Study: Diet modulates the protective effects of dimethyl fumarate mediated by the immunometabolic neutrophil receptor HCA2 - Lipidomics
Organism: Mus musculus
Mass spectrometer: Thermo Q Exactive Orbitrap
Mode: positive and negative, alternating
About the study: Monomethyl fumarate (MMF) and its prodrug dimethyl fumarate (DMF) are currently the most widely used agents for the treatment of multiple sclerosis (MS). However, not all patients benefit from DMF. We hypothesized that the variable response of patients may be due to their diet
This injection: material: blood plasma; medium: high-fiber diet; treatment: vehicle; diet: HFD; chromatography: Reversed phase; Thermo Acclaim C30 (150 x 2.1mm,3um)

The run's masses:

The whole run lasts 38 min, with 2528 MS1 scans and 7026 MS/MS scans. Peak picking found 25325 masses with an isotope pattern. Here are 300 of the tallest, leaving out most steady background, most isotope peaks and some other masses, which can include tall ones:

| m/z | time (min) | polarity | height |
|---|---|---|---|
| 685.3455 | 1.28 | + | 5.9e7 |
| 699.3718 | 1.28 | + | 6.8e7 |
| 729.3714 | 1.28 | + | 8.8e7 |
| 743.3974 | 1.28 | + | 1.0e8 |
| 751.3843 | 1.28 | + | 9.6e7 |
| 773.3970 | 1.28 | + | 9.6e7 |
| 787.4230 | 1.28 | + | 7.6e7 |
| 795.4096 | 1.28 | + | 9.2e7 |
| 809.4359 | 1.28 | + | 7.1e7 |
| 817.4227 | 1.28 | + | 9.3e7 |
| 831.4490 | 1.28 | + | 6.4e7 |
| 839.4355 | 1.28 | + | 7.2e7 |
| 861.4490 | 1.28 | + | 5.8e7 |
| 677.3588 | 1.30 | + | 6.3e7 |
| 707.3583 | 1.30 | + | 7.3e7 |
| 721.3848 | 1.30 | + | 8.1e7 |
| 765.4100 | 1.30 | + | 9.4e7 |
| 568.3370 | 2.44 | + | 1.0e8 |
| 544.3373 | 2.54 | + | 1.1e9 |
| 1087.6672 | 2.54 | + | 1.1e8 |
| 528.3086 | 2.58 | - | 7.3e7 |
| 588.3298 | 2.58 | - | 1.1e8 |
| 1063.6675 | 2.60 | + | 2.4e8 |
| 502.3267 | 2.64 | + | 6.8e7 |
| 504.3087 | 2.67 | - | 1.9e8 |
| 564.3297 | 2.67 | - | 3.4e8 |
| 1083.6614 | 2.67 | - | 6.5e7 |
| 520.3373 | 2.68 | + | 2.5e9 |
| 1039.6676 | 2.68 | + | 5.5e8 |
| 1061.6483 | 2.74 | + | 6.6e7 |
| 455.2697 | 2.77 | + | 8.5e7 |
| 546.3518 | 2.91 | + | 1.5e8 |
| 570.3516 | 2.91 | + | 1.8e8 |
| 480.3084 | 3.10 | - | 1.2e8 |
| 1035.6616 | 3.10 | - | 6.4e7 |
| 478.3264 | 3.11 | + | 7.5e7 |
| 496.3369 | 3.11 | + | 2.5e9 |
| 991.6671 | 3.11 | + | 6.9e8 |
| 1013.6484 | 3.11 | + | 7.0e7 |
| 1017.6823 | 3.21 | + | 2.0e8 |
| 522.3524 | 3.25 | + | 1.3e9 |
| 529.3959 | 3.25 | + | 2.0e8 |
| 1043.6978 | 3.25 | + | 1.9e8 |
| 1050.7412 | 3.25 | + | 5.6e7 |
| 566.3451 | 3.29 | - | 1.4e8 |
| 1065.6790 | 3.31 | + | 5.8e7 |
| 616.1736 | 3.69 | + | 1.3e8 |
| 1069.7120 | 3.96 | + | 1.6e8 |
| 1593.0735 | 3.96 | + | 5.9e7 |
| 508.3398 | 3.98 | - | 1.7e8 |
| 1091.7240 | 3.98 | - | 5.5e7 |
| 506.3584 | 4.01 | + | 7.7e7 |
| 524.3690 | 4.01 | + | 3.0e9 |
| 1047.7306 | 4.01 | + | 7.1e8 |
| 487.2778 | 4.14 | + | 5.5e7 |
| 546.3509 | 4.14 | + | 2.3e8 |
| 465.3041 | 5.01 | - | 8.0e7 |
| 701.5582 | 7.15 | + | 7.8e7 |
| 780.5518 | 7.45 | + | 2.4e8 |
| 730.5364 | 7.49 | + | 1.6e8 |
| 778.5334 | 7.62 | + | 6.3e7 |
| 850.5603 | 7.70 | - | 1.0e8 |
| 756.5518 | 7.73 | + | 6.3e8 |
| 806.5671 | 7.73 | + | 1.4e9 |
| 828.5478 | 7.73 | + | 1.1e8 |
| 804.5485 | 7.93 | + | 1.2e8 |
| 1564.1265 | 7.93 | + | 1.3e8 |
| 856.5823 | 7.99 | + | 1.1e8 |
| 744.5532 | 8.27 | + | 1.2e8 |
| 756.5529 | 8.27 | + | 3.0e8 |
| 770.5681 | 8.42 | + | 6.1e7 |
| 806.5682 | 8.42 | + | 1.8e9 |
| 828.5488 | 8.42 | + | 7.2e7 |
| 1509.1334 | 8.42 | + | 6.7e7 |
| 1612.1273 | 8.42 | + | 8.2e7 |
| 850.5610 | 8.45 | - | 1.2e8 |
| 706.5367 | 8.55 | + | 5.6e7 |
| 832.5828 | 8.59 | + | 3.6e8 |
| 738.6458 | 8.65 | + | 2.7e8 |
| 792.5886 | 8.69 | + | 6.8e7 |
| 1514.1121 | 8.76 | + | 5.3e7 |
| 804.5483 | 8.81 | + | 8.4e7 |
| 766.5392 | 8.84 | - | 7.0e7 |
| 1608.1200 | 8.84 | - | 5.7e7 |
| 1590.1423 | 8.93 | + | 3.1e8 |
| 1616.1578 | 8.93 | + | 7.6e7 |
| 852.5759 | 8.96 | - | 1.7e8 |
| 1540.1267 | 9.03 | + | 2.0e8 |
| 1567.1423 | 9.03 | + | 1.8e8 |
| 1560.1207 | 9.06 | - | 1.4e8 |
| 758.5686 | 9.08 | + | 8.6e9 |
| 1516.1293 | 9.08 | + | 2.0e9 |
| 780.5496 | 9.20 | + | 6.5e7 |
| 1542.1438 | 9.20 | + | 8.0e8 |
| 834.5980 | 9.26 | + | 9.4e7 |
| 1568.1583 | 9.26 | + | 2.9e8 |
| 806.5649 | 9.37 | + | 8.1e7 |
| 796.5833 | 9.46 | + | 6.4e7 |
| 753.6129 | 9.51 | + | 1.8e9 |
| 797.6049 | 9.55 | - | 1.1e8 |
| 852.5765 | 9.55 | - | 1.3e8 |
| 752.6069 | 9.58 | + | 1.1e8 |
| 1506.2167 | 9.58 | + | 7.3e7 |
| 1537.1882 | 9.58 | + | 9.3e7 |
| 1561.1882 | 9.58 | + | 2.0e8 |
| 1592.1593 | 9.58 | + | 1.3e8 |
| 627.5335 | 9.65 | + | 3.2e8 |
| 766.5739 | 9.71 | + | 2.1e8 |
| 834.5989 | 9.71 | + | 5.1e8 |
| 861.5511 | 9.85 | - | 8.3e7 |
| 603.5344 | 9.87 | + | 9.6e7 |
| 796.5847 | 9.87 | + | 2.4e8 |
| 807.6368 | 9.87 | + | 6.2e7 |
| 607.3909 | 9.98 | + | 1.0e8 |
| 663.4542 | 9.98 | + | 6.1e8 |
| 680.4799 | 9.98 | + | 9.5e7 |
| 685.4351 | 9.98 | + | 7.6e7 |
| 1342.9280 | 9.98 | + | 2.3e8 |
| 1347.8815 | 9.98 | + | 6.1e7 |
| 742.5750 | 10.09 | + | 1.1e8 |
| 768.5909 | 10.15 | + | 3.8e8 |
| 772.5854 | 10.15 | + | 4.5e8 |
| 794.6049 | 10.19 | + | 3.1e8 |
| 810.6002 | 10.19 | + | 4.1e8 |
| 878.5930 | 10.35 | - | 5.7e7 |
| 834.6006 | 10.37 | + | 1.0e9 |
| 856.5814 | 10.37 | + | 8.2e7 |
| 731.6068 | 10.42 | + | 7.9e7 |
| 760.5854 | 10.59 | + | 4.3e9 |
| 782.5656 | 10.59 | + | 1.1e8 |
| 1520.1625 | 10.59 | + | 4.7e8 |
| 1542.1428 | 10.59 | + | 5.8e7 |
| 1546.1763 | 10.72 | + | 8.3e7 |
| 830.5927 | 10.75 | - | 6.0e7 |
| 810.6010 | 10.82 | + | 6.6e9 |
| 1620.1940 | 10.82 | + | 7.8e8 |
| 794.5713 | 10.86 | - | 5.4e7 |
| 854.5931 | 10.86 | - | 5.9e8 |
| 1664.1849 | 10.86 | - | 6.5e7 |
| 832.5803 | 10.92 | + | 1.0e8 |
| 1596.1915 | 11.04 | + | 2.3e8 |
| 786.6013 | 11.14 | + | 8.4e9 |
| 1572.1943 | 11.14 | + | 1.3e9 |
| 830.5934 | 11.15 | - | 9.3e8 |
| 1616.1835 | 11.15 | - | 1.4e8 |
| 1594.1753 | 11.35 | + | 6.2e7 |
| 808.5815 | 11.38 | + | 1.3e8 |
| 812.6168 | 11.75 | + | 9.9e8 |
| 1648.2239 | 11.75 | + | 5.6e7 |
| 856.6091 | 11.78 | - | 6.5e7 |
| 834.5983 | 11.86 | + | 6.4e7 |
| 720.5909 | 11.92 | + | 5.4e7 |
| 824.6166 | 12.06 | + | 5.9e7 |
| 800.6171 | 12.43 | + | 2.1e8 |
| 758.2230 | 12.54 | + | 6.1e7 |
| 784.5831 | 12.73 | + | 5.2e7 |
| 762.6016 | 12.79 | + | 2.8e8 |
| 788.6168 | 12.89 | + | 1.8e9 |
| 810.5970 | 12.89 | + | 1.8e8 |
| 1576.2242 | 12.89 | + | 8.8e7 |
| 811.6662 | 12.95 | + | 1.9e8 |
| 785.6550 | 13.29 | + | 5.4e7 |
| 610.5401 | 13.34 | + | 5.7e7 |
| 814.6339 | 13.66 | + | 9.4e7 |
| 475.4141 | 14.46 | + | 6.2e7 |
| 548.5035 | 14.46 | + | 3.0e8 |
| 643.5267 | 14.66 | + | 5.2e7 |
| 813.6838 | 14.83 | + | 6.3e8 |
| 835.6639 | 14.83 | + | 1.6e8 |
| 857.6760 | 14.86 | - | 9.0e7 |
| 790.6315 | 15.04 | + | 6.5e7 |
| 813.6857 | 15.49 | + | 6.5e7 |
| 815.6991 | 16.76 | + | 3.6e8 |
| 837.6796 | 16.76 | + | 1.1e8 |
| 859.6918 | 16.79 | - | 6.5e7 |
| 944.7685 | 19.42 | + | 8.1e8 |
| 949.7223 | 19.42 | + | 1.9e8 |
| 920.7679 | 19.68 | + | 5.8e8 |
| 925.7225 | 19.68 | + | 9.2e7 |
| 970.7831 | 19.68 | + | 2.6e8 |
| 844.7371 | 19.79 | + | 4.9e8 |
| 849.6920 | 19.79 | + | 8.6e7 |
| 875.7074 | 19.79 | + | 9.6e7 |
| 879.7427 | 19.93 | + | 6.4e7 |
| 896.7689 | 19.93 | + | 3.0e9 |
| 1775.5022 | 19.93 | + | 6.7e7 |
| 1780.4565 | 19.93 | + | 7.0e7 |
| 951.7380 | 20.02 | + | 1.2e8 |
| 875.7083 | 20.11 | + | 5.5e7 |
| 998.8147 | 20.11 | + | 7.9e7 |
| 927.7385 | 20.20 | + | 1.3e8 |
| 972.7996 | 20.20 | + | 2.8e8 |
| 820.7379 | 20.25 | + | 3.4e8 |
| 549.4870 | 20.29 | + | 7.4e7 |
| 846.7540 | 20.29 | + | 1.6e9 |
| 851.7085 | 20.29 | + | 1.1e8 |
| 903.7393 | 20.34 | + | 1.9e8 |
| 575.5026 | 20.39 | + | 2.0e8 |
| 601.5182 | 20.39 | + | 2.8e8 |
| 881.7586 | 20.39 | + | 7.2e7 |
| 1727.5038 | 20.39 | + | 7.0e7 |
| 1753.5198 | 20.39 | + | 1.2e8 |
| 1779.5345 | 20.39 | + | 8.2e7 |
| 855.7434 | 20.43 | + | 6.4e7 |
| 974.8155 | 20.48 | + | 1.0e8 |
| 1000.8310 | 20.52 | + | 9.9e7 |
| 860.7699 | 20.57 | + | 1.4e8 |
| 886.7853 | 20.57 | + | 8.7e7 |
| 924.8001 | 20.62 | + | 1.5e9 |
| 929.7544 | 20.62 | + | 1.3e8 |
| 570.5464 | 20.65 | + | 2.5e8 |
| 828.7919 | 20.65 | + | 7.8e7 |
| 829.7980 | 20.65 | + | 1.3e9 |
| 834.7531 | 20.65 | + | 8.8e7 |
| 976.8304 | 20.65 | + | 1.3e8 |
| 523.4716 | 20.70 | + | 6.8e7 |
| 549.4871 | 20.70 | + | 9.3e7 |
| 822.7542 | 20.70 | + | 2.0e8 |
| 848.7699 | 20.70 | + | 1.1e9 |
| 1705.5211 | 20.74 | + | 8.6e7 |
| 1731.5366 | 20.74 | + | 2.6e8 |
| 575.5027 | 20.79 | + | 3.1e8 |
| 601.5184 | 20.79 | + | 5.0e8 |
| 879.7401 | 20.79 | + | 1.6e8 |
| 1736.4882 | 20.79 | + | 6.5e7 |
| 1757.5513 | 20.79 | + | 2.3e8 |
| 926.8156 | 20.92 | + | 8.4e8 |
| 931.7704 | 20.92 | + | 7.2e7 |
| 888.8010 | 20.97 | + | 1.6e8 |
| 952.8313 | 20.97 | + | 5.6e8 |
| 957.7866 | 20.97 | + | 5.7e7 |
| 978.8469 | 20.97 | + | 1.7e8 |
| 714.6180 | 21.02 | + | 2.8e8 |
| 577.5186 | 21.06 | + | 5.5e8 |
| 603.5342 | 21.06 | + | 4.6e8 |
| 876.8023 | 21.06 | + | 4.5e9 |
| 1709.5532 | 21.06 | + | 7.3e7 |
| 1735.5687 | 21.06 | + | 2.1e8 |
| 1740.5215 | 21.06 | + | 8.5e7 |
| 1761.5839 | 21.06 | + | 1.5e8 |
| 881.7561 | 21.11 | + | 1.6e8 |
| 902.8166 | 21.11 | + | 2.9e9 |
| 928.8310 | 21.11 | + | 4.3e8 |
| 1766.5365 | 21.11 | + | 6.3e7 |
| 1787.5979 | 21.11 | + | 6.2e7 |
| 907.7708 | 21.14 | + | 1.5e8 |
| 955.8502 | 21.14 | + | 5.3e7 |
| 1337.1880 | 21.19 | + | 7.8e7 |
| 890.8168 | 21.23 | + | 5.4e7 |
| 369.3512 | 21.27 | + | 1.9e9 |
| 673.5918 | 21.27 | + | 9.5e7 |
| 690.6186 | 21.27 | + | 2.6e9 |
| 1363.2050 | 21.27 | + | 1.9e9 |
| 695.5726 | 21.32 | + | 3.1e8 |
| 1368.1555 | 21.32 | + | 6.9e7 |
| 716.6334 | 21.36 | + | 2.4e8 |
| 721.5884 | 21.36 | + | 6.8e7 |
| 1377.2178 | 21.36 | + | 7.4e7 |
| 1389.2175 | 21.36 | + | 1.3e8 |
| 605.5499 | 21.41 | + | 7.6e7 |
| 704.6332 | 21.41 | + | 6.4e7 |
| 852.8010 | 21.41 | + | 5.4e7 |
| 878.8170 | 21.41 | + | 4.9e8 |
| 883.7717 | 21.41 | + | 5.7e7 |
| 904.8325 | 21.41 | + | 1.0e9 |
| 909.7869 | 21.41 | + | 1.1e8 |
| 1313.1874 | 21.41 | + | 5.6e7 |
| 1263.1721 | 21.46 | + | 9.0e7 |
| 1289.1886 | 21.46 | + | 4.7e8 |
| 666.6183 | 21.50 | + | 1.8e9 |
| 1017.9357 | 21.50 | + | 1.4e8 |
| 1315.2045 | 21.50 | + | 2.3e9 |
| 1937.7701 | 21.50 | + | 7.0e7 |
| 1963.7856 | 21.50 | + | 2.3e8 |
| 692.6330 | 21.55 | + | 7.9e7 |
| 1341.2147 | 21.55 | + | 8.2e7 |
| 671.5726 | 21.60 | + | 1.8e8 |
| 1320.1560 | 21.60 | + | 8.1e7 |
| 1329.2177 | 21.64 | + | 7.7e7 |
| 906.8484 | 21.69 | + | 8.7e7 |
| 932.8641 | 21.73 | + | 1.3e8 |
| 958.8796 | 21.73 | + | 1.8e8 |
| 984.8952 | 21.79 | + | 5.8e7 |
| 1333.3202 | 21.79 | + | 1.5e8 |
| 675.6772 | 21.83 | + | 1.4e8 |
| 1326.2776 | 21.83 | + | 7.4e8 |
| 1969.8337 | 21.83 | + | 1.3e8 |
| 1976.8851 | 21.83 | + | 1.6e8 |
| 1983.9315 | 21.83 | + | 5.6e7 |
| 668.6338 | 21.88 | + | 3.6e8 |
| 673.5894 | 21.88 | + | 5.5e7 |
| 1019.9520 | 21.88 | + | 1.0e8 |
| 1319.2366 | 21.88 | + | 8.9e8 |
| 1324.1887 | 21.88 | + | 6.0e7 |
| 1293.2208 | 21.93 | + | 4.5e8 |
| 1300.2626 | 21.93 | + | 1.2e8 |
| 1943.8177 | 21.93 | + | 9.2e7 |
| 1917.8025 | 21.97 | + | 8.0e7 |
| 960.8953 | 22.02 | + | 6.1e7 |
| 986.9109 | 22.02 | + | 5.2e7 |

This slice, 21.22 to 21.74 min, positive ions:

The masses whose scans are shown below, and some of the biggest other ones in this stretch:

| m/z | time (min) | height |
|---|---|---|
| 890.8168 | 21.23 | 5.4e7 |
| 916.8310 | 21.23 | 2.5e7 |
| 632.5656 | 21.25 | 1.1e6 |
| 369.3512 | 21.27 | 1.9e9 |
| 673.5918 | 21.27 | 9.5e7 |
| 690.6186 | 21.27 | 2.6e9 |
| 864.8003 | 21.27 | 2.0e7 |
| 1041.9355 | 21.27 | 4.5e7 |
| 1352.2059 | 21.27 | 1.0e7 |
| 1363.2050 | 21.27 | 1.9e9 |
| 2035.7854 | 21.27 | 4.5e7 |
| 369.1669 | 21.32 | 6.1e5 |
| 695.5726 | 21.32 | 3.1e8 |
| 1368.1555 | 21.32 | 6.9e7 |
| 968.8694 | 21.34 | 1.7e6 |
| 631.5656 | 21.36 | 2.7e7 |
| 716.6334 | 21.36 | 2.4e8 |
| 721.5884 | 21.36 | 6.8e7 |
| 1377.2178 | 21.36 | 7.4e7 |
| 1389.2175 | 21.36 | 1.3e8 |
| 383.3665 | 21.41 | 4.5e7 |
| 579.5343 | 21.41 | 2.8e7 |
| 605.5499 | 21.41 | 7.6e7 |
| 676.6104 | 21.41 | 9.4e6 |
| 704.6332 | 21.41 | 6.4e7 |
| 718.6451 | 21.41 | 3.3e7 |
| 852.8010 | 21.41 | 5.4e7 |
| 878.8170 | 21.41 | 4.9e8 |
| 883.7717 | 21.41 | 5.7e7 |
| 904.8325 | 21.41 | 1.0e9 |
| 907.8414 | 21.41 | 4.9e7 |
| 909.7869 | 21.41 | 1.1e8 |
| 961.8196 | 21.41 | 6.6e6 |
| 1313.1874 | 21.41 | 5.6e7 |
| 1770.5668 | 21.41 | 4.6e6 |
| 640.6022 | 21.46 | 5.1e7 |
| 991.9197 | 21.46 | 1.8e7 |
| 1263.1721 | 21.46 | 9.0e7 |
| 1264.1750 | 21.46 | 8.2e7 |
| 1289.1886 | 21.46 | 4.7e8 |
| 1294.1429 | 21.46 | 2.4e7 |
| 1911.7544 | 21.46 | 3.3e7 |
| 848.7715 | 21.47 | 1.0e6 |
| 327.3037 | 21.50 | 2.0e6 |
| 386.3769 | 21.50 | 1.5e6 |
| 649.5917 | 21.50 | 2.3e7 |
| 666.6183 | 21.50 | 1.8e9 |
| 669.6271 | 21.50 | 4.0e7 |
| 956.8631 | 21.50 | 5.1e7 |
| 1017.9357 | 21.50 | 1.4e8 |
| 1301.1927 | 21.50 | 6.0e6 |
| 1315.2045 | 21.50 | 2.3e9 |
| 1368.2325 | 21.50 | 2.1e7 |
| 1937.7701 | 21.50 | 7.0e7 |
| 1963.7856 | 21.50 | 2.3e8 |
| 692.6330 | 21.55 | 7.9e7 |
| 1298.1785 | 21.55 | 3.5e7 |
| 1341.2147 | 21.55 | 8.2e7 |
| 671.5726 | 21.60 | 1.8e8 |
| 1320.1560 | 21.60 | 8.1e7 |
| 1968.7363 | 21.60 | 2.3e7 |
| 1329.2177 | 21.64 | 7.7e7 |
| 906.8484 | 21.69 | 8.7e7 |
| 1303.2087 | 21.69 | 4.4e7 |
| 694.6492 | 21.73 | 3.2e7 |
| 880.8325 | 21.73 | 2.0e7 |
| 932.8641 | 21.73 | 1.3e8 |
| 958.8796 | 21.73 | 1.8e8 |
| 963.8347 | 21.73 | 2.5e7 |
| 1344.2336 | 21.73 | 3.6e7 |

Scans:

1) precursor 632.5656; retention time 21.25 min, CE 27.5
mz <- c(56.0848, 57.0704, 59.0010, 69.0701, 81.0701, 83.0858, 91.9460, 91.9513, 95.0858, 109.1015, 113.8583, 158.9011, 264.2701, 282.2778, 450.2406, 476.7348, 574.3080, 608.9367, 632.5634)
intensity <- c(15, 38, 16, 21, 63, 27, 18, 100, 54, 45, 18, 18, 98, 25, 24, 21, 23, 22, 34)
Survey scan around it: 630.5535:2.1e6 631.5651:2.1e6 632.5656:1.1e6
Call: Fragments with one fitting formula: 109.1015 C8H13+, 95.0858 C7H11+, 83.0858 C6H11+, 81.0701 C6H9+, 69.0701 C5H9+, 57.0704 C4H9+. Formula: undetermined. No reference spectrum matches.

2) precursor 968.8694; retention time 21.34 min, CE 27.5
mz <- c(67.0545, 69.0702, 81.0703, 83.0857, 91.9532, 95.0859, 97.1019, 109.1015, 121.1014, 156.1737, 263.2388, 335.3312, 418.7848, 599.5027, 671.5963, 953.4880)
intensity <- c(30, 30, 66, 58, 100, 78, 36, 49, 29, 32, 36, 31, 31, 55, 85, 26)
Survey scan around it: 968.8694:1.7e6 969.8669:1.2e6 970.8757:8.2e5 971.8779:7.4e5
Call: The ion is C62H114NO6+. Estimated probability 0.92.
Peak formulas, by exact mass:
  67.0545 = C5H7+
  69.0702 = C5H9+
  81.0703 = C6H9+
  83.0857 = C6H11+
  95.0859 = C7H11+
  97.1019 = C7H13+
  109.1015 = C8H13+
  121.1014 = C9H13+
  263.2388 = C18H31O+
  335.3312 = C23H43O+
  599.5027 = C39H67O4+
  671.5963 = C44H79O4+

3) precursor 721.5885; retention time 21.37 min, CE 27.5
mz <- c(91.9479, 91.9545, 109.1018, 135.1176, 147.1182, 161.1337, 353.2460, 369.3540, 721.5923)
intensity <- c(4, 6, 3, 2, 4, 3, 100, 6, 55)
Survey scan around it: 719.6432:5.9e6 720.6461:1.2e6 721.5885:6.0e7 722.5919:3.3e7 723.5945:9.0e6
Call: A weak lead: CE 22:5, C49H78O2, [M+Na]+. Estimated probability 0.65.
Peak formulas, by exact mass:
  369.3540 = C27H45+
  721.5923 = C49H78NaO2+ (precursor)

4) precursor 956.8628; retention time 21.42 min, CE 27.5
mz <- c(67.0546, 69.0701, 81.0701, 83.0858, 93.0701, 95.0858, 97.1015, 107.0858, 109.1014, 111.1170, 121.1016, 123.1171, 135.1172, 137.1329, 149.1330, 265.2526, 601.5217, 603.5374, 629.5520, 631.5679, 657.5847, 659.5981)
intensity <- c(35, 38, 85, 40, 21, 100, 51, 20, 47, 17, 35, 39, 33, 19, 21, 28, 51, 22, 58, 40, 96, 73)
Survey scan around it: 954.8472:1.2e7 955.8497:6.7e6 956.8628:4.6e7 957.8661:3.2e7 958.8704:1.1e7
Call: [M+NH4]+ of TG 58:4, C61H110O6 (rule-based lipid annotation). Sum composition; the individual chains are not resolved.
Peak formulas, by exact mass:
  67.0546 = C5H7+
  69.0701 = C5H9+
  81.0701 = C6H9+
  83.0858 = C6H11+
  93.0701 = C7H9+
  95.0858 = C7H11+
  97.1015 = C7H13+
  107.0858 = C8H11+
  109.1014 = C8H13+
  111.1170 = C8H15+
  121.1016 = C9H13+
  123.1171 = C9H15+
  135.1172 = C10H15+
  137.1329 = C10H17+
  149.1330 = C11H17+
  265.2526 = C18H33O+
  601.5217 = C39H69O4+
  603.5374 = C39H71O4+
  629.5520 = C41H73O4+
  631.5679 = C41H75O4+
  657.5847 = C43H77O4+
  659.5981 = C43H79O4+

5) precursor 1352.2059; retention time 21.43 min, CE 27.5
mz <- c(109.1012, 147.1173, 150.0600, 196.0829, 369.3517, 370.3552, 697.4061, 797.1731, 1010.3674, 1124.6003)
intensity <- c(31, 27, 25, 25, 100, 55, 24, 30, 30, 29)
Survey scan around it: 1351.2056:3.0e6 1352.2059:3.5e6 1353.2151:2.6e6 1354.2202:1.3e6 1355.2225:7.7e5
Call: Fragments with one fitting formula: 147.1173 C11H15+, 109.1012 C8H13+. Formula: undetermined. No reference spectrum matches.

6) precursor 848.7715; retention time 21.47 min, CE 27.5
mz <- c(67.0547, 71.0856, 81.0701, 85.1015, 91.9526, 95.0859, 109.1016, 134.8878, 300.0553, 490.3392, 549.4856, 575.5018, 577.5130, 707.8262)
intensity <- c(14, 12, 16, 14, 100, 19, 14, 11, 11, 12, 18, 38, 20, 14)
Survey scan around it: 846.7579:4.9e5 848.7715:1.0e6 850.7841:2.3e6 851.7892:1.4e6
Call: The ion is C53H102NO6+. Estimated probability 0.94. Class: Glycerolipids.
Peak formulas, by exact mass:
  67.0547 = C5H7+
  71.0856 = C5H11+
  81.0701 = C6H9+
  85.1015 = C6H13+
  95.0859 = C7H11+
  109.1016 = C8H13+
  549.4856 = C35H65O4+
  575.5018 = C37H67O4+

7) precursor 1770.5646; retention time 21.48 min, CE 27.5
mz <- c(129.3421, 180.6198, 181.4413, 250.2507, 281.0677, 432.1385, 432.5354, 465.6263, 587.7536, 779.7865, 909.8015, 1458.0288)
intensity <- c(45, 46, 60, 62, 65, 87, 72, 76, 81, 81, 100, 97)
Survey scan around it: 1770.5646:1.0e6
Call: Tentative composition C114H209O12+. This ion alone may not settle the call. Much of the strong signal is not assigned to this ion.

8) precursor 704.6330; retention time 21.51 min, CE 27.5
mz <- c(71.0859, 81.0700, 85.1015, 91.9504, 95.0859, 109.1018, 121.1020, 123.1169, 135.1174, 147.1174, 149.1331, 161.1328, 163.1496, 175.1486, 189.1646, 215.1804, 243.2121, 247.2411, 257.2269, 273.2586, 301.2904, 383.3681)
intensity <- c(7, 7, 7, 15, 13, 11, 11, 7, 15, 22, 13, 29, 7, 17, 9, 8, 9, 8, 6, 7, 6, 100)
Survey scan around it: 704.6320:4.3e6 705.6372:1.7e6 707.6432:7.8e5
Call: Ion C48H82NO2+, likely [M+NH4]+ of C48H78O2; structure open. Estimated probability 0.95. Class: Steroids and steroid derivatives.
Ranked candidates for C48H78O2 [M+NH4]+:
  CCCCCC=CCC=CCC=CCCCCCCC(=O)OC1CCC2(C)C(=CCC3C2CCC2(C)C(C(C)C=CC(C)C(C)C)CCC32)C1, p=11%
  CCC=CCC=CCC=CCC=CCCCCCC(=O)OC1CCC2(C)C(=CCC3C2CCC2(C)C(C(C)CCC(CC)C(C)C)CCC32)C1, p=4%
  none of these, p=85%
Peak formulas, by exact mass:
  71.0859 = C5H11+
  81.0700 = C6H9+
  85.1015 = C6H13+
  95.0859 = C7H11+
  109.1018 = C8H13+
  121.1020 = C9H13+
  123.1169 = C9H15+
  135.1174 = C10H15+
  147.1174 = C11H15+
  149.1331 = C11H17+
  161.1328 = C12H17+
  163.1496 = C12H19+
  175.1486 = C13H19+
  189.1646 = C14H21+
  215.1804 = C16H23+
  243.2121 = C18H27+
  247.2411 = C18H31+
  257.2269 = C19H29+
  273.2586 = C20H33+
  301.2904 = C22H37+
  383.3681 = C28H47+

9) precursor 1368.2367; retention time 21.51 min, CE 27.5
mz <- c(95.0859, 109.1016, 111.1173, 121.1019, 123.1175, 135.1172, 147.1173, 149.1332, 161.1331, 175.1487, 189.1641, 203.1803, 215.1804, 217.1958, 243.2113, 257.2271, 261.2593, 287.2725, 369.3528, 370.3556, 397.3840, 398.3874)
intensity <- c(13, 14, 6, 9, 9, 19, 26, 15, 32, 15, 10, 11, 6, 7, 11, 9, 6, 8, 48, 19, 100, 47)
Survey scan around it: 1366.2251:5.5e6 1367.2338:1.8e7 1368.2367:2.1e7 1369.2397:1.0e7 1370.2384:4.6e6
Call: Fragments with one fitting formula: 161.1331 C12H17+, 149.1332 C11H17+, 147.1173 C11H15+, 135.1172 C10H15+, 123.1175 C9H15+, 121.1019 C9H13+, 111.1173 C8H15+, 109.1016 C8H13+, 95.0859 C7H11+. Formula: undetermined. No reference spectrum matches.

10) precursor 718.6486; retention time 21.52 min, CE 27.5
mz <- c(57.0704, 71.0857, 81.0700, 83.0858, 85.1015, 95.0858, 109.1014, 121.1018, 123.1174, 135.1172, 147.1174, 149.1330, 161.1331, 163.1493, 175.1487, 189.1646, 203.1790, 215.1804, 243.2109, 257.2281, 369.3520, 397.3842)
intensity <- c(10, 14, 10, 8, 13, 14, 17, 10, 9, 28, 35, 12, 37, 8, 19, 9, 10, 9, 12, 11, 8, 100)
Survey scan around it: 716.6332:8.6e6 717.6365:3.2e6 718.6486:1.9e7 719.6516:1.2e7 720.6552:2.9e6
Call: Likely SE 29:1/20:4, CCC=CCC=CCC=CCC=CCCCCCCC(=O)OC1CCC2(C)C(=CCC3C2CCC2(C)C(C(C)CCC(CC)C(C)C)CCC32)C1 or a close isomer (C49H80O2, [M+NH4]+). Estimated probability 0.79. Class: Steroids and steroid derivatives.
Ranked candidates for C49H80O2 [M+NH4]+:
  SE 29:1/20:4, CCC=CCC=CCC=CCC=CCCCCCCC(=O)OC1CCC2(C)C(=CCC3C2CCC2(C)C(C(C)CCC(CC)C(C)C)CCC32)C1, p=44%
  CCCCCC=CC=CC=CC=CCCCCCCCC(=O)OC1CCC2(C)C(=CCC3C2CCC2(C)C(C(C)CCC(C)C(C)C)CCC32)C1, p=6%
  CCCCCCCCCC=CC=CC=CC=CC=CC(=O)OCCC(CCC(C)C1CCC2C3CCC4CCCCC4(C)C3CCC12C)C(C)C, p=3%
  none of these, p=47%
Peak formulas, by exact mass:
  57.0704 = C4H9+
  71.0857 = C5H11+
  81.0700 = C6H9+
  83.0858 = C6H11+
  85.1015 = C6H13+
  95.0858 = C7H11+
  109.1014 = C8H13+
  121.1018 = C9H13+
  123.1174 = C9H15+
  135.1172 = C10H15+
  147.1174 = C11H15+
  149.1330 = C11H17+
  161.1331 = C12H17+
  163.1493 = C12H19+
  175.1487 = C13H19+
  189.1646 = C14H21+
  203.1790 = C15H23+
  215.1804 = C16H23+
  243.2109 = C18H27+
  257.2281 = C19H29+
  369.3520 = C27H45+
  397.3842 = C29H49+

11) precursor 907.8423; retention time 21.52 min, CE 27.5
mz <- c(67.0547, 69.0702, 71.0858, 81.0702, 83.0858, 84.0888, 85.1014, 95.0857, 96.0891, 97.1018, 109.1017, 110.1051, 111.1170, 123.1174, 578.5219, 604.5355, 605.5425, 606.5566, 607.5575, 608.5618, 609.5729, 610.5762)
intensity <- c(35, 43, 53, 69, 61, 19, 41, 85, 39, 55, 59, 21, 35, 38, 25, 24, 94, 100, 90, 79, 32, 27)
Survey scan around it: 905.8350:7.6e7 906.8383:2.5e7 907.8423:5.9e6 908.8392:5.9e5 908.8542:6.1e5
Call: Tentative composition C56H111N2O6+. This ion alone may not settle the call. Estimated probability 0.76.
Peak formulas, by exact mass:
  67.0547 = C5H7+
  69.0702 = C5H9+
  71.0858 = C5H11+
  81.0702 = C6H9+
  83.0858 = C6H11+
  85.1014 = C6H13+
  95.0857 = C7H11+
  97.1018 = C7H13+
  109.1017 = C8H13+
  111.1170 = C8H15+
  123.1174 = C9H15+
  608.5618 = C38H74NO4+
  610.5762 = C38H76NO4+

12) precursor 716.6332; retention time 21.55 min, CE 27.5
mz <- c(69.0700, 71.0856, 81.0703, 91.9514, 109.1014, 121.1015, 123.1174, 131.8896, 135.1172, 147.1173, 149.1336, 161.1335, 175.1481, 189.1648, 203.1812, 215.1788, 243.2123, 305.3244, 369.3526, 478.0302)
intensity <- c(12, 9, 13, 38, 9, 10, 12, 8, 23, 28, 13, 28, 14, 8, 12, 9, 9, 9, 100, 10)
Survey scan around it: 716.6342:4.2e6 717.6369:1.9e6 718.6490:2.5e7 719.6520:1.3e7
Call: Appears at about the same time as scan 3, and the two masses fit one molecule, C49H78O2, as [M+Na]+ there and [M+NH4]+ here. [M+NH4]+ of CE 22:5, C49H78O2 (rule-based lipid annotation).
Peak formulas, by exact mass:
  69.0700 = C5H9+
  71.0856 = C5H11+
  81.0703 = C6H9+
  109.1014 = C8H13+
  121.1015 = C9H13+
  123.1174 = C9H15+
  135.1172 = C10H15+
  147.1173 = C11H15+
  149.1336 = C11H17+
  161.1335 = C12H17+
  175.1481 = C13H19+
  189.1648 = C14H21+
  203.1812 = C15H23+
  215.1788 = C16H23+
  243.2123 = C18H27+
  369.3526 = C27H45+

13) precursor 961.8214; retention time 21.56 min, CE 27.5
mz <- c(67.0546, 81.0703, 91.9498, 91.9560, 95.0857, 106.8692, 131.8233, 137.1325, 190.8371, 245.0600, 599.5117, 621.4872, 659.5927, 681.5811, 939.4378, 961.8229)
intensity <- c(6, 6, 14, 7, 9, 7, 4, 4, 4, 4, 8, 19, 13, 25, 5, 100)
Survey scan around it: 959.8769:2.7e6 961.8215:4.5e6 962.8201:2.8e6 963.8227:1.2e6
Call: Elutes with scan 4, and the two masses fit one molecule, C61H110O6, as [M+NH4]+ there and [M+Na]+ here. So this ion is probably C61H110NaO6+.
Peak formulas, by exact mass:
  67.0546 = C5H7+
  81.0703 = C6H9+
  95.0857 = C7H11+
  137.1325 = C10H17+
  621.4872 = C39H66NaO4+
  659.5927 = C41H80NaO4+
  961.8229 = C61H110NaO6+ (precursor)

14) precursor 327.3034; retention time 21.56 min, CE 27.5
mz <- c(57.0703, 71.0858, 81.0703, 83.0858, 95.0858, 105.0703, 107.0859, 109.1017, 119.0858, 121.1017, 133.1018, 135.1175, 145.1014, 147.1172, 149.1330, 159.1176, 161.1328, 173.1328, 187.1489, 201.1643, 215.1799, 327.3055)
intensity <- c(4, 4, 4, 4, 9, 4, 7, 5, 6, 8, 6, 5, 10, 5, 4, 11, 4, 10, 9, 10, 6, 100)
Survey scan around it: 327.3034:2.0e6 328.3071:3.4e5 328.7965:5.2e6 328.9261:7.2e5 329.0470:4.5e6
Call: Tentative composition C24H39+. Estimated probability 0.74.
Peak formulas, by exact mass:
  57.0703 = C4H9+
  71.0858 = C5H11+
  81.0703 = C6H9+
  83.0858 = C6H11+
  95.0858 = C7H11+
  105.0703 = C8H9+
  107.0859 = C8H11+
  109.1017 = C8H13+
  119.0858 = C9H11+
  121.1017 = C9H13+
  133.1018 = C10H13+ (C14H26 lost)
  135.1175 = C10H15+ (C14H24 lost)
  145.1014 = C11H13+ (C13H26 lost)
  147.1172 = C11H15+ (C13H24 lost)
  149.1330 = C11H17+ (C13H22 lost)
  159.1176 = C12H15+ (C12H24 lost)
  161.1328 = C12H17+ (C12H22 lost)
  173.1328 = C13H17+ (C11H22 lost)
  187.1489 = C14H19+ (C10H20 lost)
  201.1643 = C15H21+ (C9H18 lost)
  215.1799 = C16H23+ (C8H16 lost)
  327.3055 = C24H39+ (precursor)

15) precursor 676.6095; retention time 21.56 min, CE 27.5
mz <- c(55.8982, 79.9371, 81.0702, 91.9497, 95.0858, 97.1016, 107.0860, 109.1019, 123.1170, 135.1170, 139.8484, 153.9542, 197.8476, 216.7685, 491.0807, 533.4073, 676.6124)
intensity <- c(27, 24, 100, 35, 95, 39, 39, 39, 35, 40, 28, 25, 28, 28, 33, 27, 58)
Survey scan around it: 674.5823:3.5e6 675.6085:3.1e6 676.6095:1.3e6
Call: Fragments with one fitting formula: 135.1170 C10H15+, 123.1170 C9H15+, 109.1019 C8H13+, 107.0860 C8H11+, 97.1016 C7H13+, 95.0858 C7H11+, 81.0702 C6H9+. Formula candidates: C39H82NO7+, score 0.29. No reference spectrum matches.

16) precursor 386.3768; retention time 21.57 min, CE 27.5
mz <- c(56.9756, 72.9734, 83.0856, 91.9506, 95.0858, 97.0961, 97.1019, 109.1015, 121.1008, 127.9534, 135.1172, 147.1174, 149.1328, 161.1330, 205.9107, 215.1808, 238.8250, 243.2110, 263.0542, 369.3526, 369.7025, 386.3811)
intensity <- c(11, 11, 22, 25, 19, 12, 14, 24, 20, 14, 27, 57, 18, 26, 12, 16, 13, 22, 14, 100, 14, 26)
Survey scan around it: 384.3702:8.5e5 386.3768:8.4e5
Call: Tentative composition C27H48N+. Estimated probability 0.77. Class: Steroids and steroid derivatives.
Peak formulas, by exact mass:
  83.0856 = C6H11+
  95.0858 = C7H11+
  97.1019 = C7H13+
  109.1015 = C8H13+
  121.1008 = C9H13+
  135.1172 = C10H15+
  147.1174 = C11H15+
  149.1328 = C11H17+
  161.1330 = C12H17+
  215.1808 = C16H23+ (C11H25N lost)
  243.2110 = C18H27+ (C9H21N lost)
  369.3526 = C27H45+ (NH3 lost)
  386.3811 = C27H48N+ (precursor)

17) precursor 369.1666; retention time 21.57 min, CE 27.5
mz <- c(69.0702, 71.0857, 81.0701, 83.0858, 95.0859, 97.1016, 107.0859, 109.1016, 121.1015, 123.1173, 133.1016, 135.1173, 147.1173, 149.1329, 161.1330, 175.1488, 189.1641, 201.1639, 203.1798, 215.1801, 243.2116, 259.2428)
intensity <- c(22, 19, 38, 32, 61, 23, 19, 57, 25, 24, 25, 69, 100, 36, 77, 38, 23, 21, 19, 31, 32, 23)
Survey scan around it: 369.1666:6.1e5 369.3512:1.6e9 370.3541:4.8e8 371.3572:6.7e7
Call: Fragments with one fitting formula: 161.1330 C12H17+, 149.1329 C11H17+, 147.1173 C11H15+, 135.1173 C10H15+, 133.1016 C10H13+, 123.1173 C9H15+, 121.1015 C9H13+, 109.1016 C8H13+, 107.0859 C8H11+, 97.1016 C7H13+, 95.0859 C7H11+, 83.0858 C6H11+, 81.0701 C6H9+, 71.0857 C5H11+, 69.0702 C5H9+. Formula candidates: C17H25N2O7+, score 0.13; C22H25O5+, score 0.10. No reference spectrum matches. The spectrum may be mixed.

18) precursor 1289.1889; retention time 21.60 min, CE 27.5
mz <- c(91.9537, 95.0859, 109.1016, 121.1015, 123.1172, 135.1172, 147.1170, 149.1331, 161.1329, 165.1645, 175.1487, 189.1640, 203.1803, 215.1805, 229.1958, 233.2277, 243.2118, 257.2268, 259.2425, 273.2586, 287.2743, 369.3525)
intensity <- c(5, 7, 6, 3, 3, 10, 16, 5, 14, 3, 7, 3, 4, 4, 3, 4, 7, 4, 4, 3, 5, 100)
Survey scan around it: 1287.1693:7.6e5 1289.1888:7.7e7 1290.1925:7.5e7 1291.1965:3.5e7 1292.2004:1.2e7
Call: Fragments with one fitting formula: 161.1329 C12H17+, 147.1170 C11H15+, 135.1172 C10H15+, 109.1016 C8H13+, 95.0859 C7H11+. Formula: undetermined. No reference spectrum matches.

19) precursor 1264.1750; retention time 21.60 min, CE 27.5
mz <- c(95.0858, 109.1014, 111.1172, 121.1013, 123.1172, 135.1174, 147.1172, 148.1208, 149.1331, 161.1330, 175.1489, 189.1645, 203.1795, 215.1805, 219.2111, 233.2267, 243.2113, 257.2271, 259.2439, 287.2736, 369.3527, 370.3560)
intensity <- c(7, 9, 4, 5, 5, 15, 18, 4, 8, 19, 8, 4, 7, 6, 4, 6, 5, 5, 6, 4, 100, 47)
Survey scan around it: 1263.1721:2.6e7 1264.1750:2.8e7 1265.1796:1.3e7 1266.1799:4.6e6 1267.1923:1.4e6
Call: Fragments with one fitting formula: 161.1330 C12H17+, 149.1331 C11H17+, 147.1172 C11H15+, 135.1174 C10H15+, 123.1172 C9H15+, 121.1013 C9H13+, 109.1014 C8H13+, 95.0858 C7H11+. Formula: undetermined. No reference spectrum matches.

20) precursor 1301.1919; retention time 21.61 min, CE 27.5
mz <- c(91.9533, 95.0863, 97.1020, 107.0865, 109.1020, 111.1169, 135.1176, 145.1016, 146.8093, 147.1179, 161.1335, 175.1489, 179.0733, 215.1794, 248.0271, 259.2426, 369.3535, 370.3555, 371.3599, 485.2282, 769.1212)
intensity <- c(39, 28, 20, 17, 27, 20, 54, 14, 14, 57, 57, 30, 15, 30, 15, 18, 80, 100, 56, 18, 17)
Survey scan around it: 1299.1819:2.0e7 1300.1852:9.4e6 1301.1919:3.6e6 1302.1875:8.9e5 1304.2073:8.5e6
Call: Fragments with one fitting formula: 161.1335 C12H17+, 147.1179 C11H15+, 145.1016 C11H13+, 135.1176 C10H15+, 111.1169 C8H15+, 109.1020 C8H13+, 107.0865 C8H11+, 97.1020 C7H13+, 95.0863 C7H11+. Formula: undetermined. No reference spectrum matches.

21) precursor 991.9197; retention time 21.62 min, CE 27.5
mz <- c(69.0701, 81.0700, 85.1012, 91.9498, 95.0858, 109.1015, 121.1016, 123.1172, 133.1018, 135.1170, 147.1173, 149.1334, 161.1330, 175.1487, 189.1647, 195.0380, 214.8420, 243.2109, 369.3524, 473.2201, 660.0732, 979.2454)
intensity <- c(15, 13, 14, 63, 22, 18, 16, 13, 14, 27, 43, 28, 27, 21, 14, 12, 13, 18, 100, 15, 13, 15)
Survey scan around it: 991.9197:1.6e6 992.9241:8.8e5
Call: Fragments with one fitting formula: 161.1330 C12H17+, 149.1334 C11H17+, 147.1173 C11H15+, 135.1170 C10H15+, 133.1018 C10H13+, 123.1172 C9H15+, 121.1016 C9H13+, 109.1015 C8H13+, 95.0858 C7H11+, 85.1012 C6H13+, 81.0700 C6H9+, 69.0701 C5H9+. Formula: undetermined. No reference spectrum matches.

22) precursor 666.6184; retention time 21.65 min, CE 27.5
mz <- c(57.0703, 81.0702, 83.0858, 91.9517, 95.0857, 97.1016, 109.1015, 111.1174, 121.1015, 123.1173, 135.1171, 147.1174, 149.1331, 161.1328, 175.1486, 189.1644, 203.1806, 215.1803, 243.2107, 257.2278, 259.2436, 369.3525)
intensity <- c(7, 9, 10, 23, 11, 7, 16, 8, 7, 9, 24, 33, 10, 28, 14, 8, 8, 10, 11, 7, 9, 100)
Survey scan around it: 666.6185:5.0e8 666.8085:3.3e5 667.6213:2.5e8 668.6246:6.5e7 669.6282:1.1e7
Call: [M+NH4]+ of CE 18:2, C45H76O2 (rule-based lipid annotation).
Peak formulas, by exact mass:
  57.0703 = C4H9+
  81.0702 = C6H9+
  83.0858 = C6H11+
  95.0857 = C7H11+
  97.1016 = C7H13+
  109.1015 = C8H13+
  111.1174 = C8H15+
  121.1015 = C9H13+
  123.1173 = C9H15+
  135.1171 = C10H15+
  147.1174 = C11H15+
  149.1331 = C11H17+
  161.1328 = C12H17+
  175.1486 = C13H19+
  189.1644 = C14H21+
  203.1806 = C15H23+
  215.1803 = C16H23+
  243.2107 = C18H27+
  257.2278 = C19H29+
  259.2436 = C19H31+
  369.3525 = C27H45+

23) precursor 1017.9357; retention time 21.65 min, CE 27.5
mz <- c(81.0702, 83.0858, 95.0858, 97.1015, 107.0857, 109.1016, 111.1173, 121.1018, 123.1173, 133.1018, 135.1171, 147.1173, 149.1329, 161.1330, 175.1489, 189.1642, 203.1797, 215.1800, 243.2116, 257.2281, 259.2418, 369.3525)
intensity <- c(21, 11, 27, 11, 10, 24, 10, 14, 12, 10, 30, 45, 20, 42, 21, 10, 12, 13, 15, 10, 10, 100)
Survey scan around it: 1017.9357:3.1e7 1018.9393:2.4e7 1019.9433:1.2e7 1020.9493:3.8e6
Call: Fragments with one fitting formula: 161.1330 C12H17+, 149.1329 C11H17+, 147.1173 C11H15+, 135.1171 C10H15+, 133.1018 C10H13+, 123.1173 C9H15+, 121.1018 C9H13+, 111.1173 C8H15+, 109.1016 C8H13+, 107.0857 C8H11+, 97.1015 C7H13+, 95.0858 C7H11+, 83.0858 C6H11+, 81.0702 C6H9+. Formula: undetermined. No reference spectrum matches.

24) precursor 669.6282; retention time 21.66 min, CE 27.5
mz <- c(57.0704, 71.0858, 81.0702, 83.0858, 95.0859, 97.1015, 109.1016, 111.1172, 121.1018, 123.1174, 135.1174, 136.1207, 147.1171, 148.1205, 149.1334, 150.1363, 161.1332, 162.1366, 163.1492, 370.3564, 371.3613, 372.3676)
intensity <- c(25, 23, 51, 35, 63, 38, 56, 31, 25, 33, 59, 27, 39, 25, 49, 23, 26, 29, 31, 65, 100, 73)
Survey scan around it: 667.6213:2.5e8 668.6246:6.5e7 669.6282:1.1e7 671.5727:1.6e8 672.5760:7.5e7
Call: Tentative composition C44H81N2O2+. The call may need more than this one scan. Estimated probability 0.51.
Ranked candidates for C44H80N2O2 [M+H]+:
  CCCCCCCCCCCCCCCCCC(=O)NCc1cccc(CNC(=O)CCCCCCCCCCCCCCCCC)c1, p=27%
  none of these, p=73%
Peak formulas, by exact mass:
  57.0704 = C4H9+
  71.0858 = C5H11+
  81.0702 = C6H9+
  83.0858 = C6H11+
  95.0859 = C7H11+
  97.1015 = C7H13+
  109.1016 = C8H13+
  111.1172 = C8H15+
  121.1018 = C9H13+
  123.1174 = C9H15+
  135.1174 = C10H15+
  147.1171 = C11H15+
  149.1334 = C11H17+
  161.1332 = C12H17+
  163.1492 = C12H19+
  371.3613 = C22H47N2O2+

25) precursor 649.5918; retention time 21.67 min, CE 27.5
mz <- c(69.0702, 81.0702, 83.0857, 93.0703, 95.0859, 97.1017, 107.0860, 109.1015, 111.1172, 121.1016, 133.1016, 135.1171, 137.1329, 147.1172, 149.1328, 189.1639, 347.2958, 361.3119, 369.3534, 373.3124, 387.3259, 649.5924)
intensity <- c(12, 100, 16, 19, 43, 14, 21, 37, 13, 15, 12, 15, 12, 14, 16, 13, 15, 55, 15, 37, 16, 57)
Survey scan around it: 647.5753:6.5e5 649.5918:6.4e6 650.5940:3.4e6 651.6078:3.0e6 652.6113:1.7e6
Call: Appears at about the same time as scan 22, and together they fit one molecule, C45H76O2, as [M+NH4]+ there and [M+H]+ here. A weak lead: CE 18:2, C45H76O2, [M+H]+. Estimated probability 0.53.
Peak formulas, by exact mass:
  69.0702 = C5H9+
  81.0702 = C6H9+
  83.0857 = C6H11+
  93.0703 = C7H9+
  95.0859 = C7H11+
  97.1017 = C7H13+
  107.0860 = C8H11+
  109.1015 = C8H13+
  111.1172 = C8H15+
  121.1016 = C9H13+
  133.1016 = C10H13+
  135.1171 = C10H15+
  137.1329 = C10H17+
  147.1172 = C11H15+
  149.1328 = C11H17+
  189.1639 = C14H21+
  347.2958 = C23H39O2+
  361.3119 = C24H41O2+
  369.3534 = C27H45+
  373.3124 = C25H41O2+
  387.3259 = C26H43O2+
  649.5924 = C45H77O2+ (precursor)

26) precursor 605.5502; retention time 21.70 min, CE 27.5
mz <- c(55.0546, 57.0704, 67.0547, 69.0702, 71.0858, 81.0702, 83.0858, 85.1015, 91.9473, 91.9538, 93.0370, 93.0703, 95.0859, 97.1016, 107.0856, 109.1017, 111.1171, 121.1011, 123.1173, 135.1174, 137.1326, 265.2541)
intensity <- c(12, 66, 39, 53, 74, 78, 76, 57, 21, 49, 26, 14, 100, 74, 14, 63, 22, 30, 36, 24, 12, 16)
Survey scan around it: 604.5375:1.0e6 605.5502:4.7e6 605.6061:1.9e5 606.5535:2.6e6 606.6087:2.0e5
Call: The ion is C39H73O4+. Estimated probability 0.99. Class: Glycerolipids.
Peak formulas, by exact mass:
  55.0546 = C4H7+
  57.0704 = C4H9+
  67.0547 = C5H7+
  69.0702 = C5H9+
  71.0858 = C5H11+
  81.0702 = C6H9+
  83.0858 = C6H11+
  85.1015 = C6H13+
  93.0703 = C7H9+
  95.0859 = C7H11+
  97.1016 = C7H13+
  107.0856 = C8H11+
  109.1017 = C8H13+
  111.1171 = C8H15+
  121.1011 = C9H13+
  123.1173 = C9H15+
  135.1174 = C10H15+
  137.1326 = C10H17+
  265.2541 = C18H33O+

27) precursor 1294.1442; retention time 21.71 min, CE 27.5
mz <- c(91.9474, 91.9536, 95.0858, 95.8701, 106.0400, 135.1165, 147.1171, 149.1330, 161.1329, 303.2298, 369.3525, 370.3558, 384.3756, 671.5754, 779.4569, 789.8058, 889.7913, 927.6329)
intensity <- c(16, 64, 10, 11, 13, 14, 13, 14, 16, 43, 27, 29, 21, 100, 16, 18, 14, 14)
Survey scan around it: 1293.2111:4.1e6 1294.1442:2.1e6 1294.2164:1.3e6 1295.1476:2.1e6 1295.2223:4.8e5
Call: Fragments with one fitting formula: 161.1329 C12H17+, 149.1330 C11H17+, 147.1171 C11H15+, 95.0858 C7H11+. Formula: undetermined. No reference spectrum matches.

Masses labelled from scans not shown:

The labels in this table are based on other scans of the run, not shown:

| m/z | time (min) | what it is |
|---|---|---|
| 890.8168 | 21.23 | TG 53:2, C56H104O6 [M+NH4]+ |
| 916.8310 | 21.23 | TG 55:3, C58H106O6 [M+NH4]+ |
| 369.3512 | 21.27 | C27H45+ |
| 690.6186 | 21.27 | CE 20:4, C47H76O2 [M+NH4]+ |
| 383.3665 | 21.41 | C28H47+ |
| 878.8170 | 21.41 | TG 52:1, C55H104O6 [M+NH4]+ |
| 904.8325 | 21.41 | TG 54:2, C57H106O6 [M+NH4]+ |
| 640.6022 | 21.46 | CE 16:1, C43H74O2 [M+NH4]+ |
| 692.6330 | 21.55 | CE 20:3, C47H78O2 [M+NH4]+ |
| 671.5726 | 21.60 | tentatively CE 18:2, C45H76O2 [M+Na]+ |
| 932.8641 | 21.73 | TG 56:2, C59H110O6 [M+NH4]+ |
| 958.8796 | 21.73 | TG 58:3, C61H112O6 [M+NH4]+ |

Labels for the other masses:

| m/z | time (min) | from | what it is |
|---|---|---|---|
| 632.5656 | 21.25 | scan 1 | unknown |
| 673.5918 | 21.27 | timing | probably [M+H]+ of the molecule that gives 690.6186 (CE 20:4) |
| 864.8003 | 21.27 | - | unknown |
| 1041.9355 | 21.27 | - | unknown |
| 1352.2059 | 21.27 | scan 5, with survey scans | probably an isotope peak of 1351.2050 |
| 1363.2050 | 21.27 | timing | probably [2M+NH4]+ of the molecule that gives 690.6186 (CE 20:4) |
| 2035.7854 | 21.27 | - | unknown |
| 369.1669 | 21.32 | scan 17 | unknown |
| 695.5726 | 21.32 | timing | probably [M+Na]+ of the molecule that gives 690.6186 (CE 20:4) |
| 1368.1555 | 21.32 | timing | probably [2M+Na]+ of the molecule that gives 690.6186 (CE 20:4) |
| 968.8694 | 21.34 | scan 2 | C62H114NO6+ |
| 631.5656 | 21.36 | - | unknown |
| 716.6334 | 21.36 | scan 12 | CE 22:5, C49H78O2 [M+NH4]+ |
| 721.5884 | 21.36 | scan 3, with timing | probably [M+Na]+ of the molecule that gives 716.6334 (CE 22:5) |
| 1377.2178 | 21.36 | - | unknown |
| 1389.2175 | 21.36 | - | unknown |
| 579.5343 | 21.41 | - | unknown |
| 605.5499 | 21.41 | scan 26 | C39H73O4+ |
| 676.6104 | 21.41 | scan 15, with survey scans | probably an isotope peak of 675.6071 |
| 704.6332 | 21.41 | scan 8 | probably C48H78O2 [M+NH4]+ |
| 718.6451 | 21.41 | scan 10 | likely SE 29:1/20:4 or an isomer, C49H80O2 [M+NH4]+ |
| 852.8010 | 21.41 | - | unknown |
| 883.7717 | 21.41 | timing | probably [M+Na]+ of the molecule that gives 878.8170 (TG 52:1) |
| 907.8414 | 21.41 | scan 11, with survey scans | probably an isotope peak of 904.8325, and not the ion that its scan alone suggests |
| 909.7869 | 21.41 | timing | probably [M+Na]+ of the molecule that gives 904.8325 (TG 54:2) |
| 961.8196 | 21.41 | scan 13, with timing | probably [M+Na]+ of the molecule that gives 956.8631 (TG 58:4) |
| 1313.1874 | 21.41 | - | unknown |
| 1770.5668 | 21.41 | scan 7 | tentatively C114H209O12+ (the spectrum may be mixed) |
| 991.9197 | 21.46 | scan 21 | unknown |
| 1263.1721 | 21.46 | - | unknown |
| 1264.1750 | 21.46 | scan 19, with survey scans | probably an isotope peak of 1263.1721 |
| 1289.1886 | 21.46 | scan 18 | unknown |
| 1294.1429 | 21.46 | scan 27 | unknown |
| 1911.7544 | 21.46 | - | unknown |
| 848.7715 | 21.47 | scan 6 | C53H102NO6+ |
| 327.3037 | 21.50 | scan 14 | tentatively C24H39+ |
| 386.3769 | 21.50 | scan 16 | tentatively C27H48N+ |
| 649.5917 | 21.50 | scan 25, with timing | probably [M+H]+ of the molecule that gives 666.6183 (CE 18:2) |
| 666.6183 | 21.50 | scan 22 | CE 18:2, C45H76O2 [M+NH4]+ |
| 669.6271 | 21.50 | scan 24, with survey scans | probably an isotope peak of 666.6183, and not the ion that its scan alone suggests |
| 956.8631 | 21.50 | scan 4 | TG 58:4, C61H110O6 [M+NH4]+ |
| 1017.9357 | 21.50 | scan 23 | unknown |
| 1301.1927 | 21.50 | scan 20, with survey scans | probably an isotope peak of 1298.1785 |
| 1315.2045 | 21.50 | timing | probably [2M+NH4]+ of the molecule that gives 666.6183 (CE 18:2) |
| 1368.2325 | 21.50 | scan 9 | unknown |
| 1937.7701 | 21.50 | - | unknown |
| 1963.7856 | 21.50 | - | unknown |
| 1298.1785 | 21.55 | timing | probably [2M+H]+ of the molecule that gives 666.6183 (CE 18:2) |
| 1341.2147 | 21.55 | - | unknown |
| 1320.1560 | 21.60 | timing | probably [2M+Na]+ of the molecule that gives 671.5726 (tentatively CE 18:2) |
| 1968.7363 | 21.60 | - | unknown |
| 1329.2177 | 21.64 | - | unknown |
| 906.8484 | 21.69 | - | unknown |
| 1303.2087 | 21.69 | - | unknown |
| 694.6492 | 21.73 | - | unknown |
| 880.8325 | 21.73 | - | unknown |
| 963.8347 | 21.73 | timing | probably [M+Na]+ of the molecule that gives 958.8796 (TG 58:3) |
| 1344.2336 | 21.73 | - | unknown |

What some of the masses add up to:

- At 21.27 min, 5 masses probably come from one molecule, CE 20:4 (C47H76O2): 690.6186 [M+NH4]+, 673.5918 [M+H]+, 695.5726 [M+Na]+, 1368.1555 [2M+Na]+ and 1363.2050 [2M+NH4]+.
- At 21.36 min, 2 masses probably come from one molecule, CE 22:5 (C49H78O2): 716.6334 [M+NH4]+ and 721.5884 [M+Na]+.
- At 21.41 min, 2 masses probably come from one molecule, TG 54:2 (C57H106O6): 904.8325 [M+NH4]+ and 909.7869 [M+Na]+.
- At 21.41 min, 2 masses probably come from one molecule, TG 52:1 (C55H104O6): 878.8170 [M+NH4]+ and 883.7717 [M+Na]+.
- At 21.50 min, 4 masses probably come from one molecule, CE 18:2 (C45H76O2): 666.6183 [M+NH4]+, 649.5917 [M+H]+, 1298.1785 [2M+H]+ and 1315.2045 [2M+NH4]+.
- At 21.50 min, 2 masses probably come from one molecule, TG 58:4 (C61H110O6): 956.8631 [M+NH4]+ and 961.8196 [M+Na]+.
- At 21.60 min, 2 masses probably come from one molecule, tentatively CE 18:2 (C45H76O2): 671.5726 [M+Na]+ and 1320.1560 [2M+Na]+.
- At 21.73 min, 2 masses probably come from one molecule, TG 58:3 (C61H112O6): 958.8796 [M+NH4]+ and 963.8347 [M+Na]+.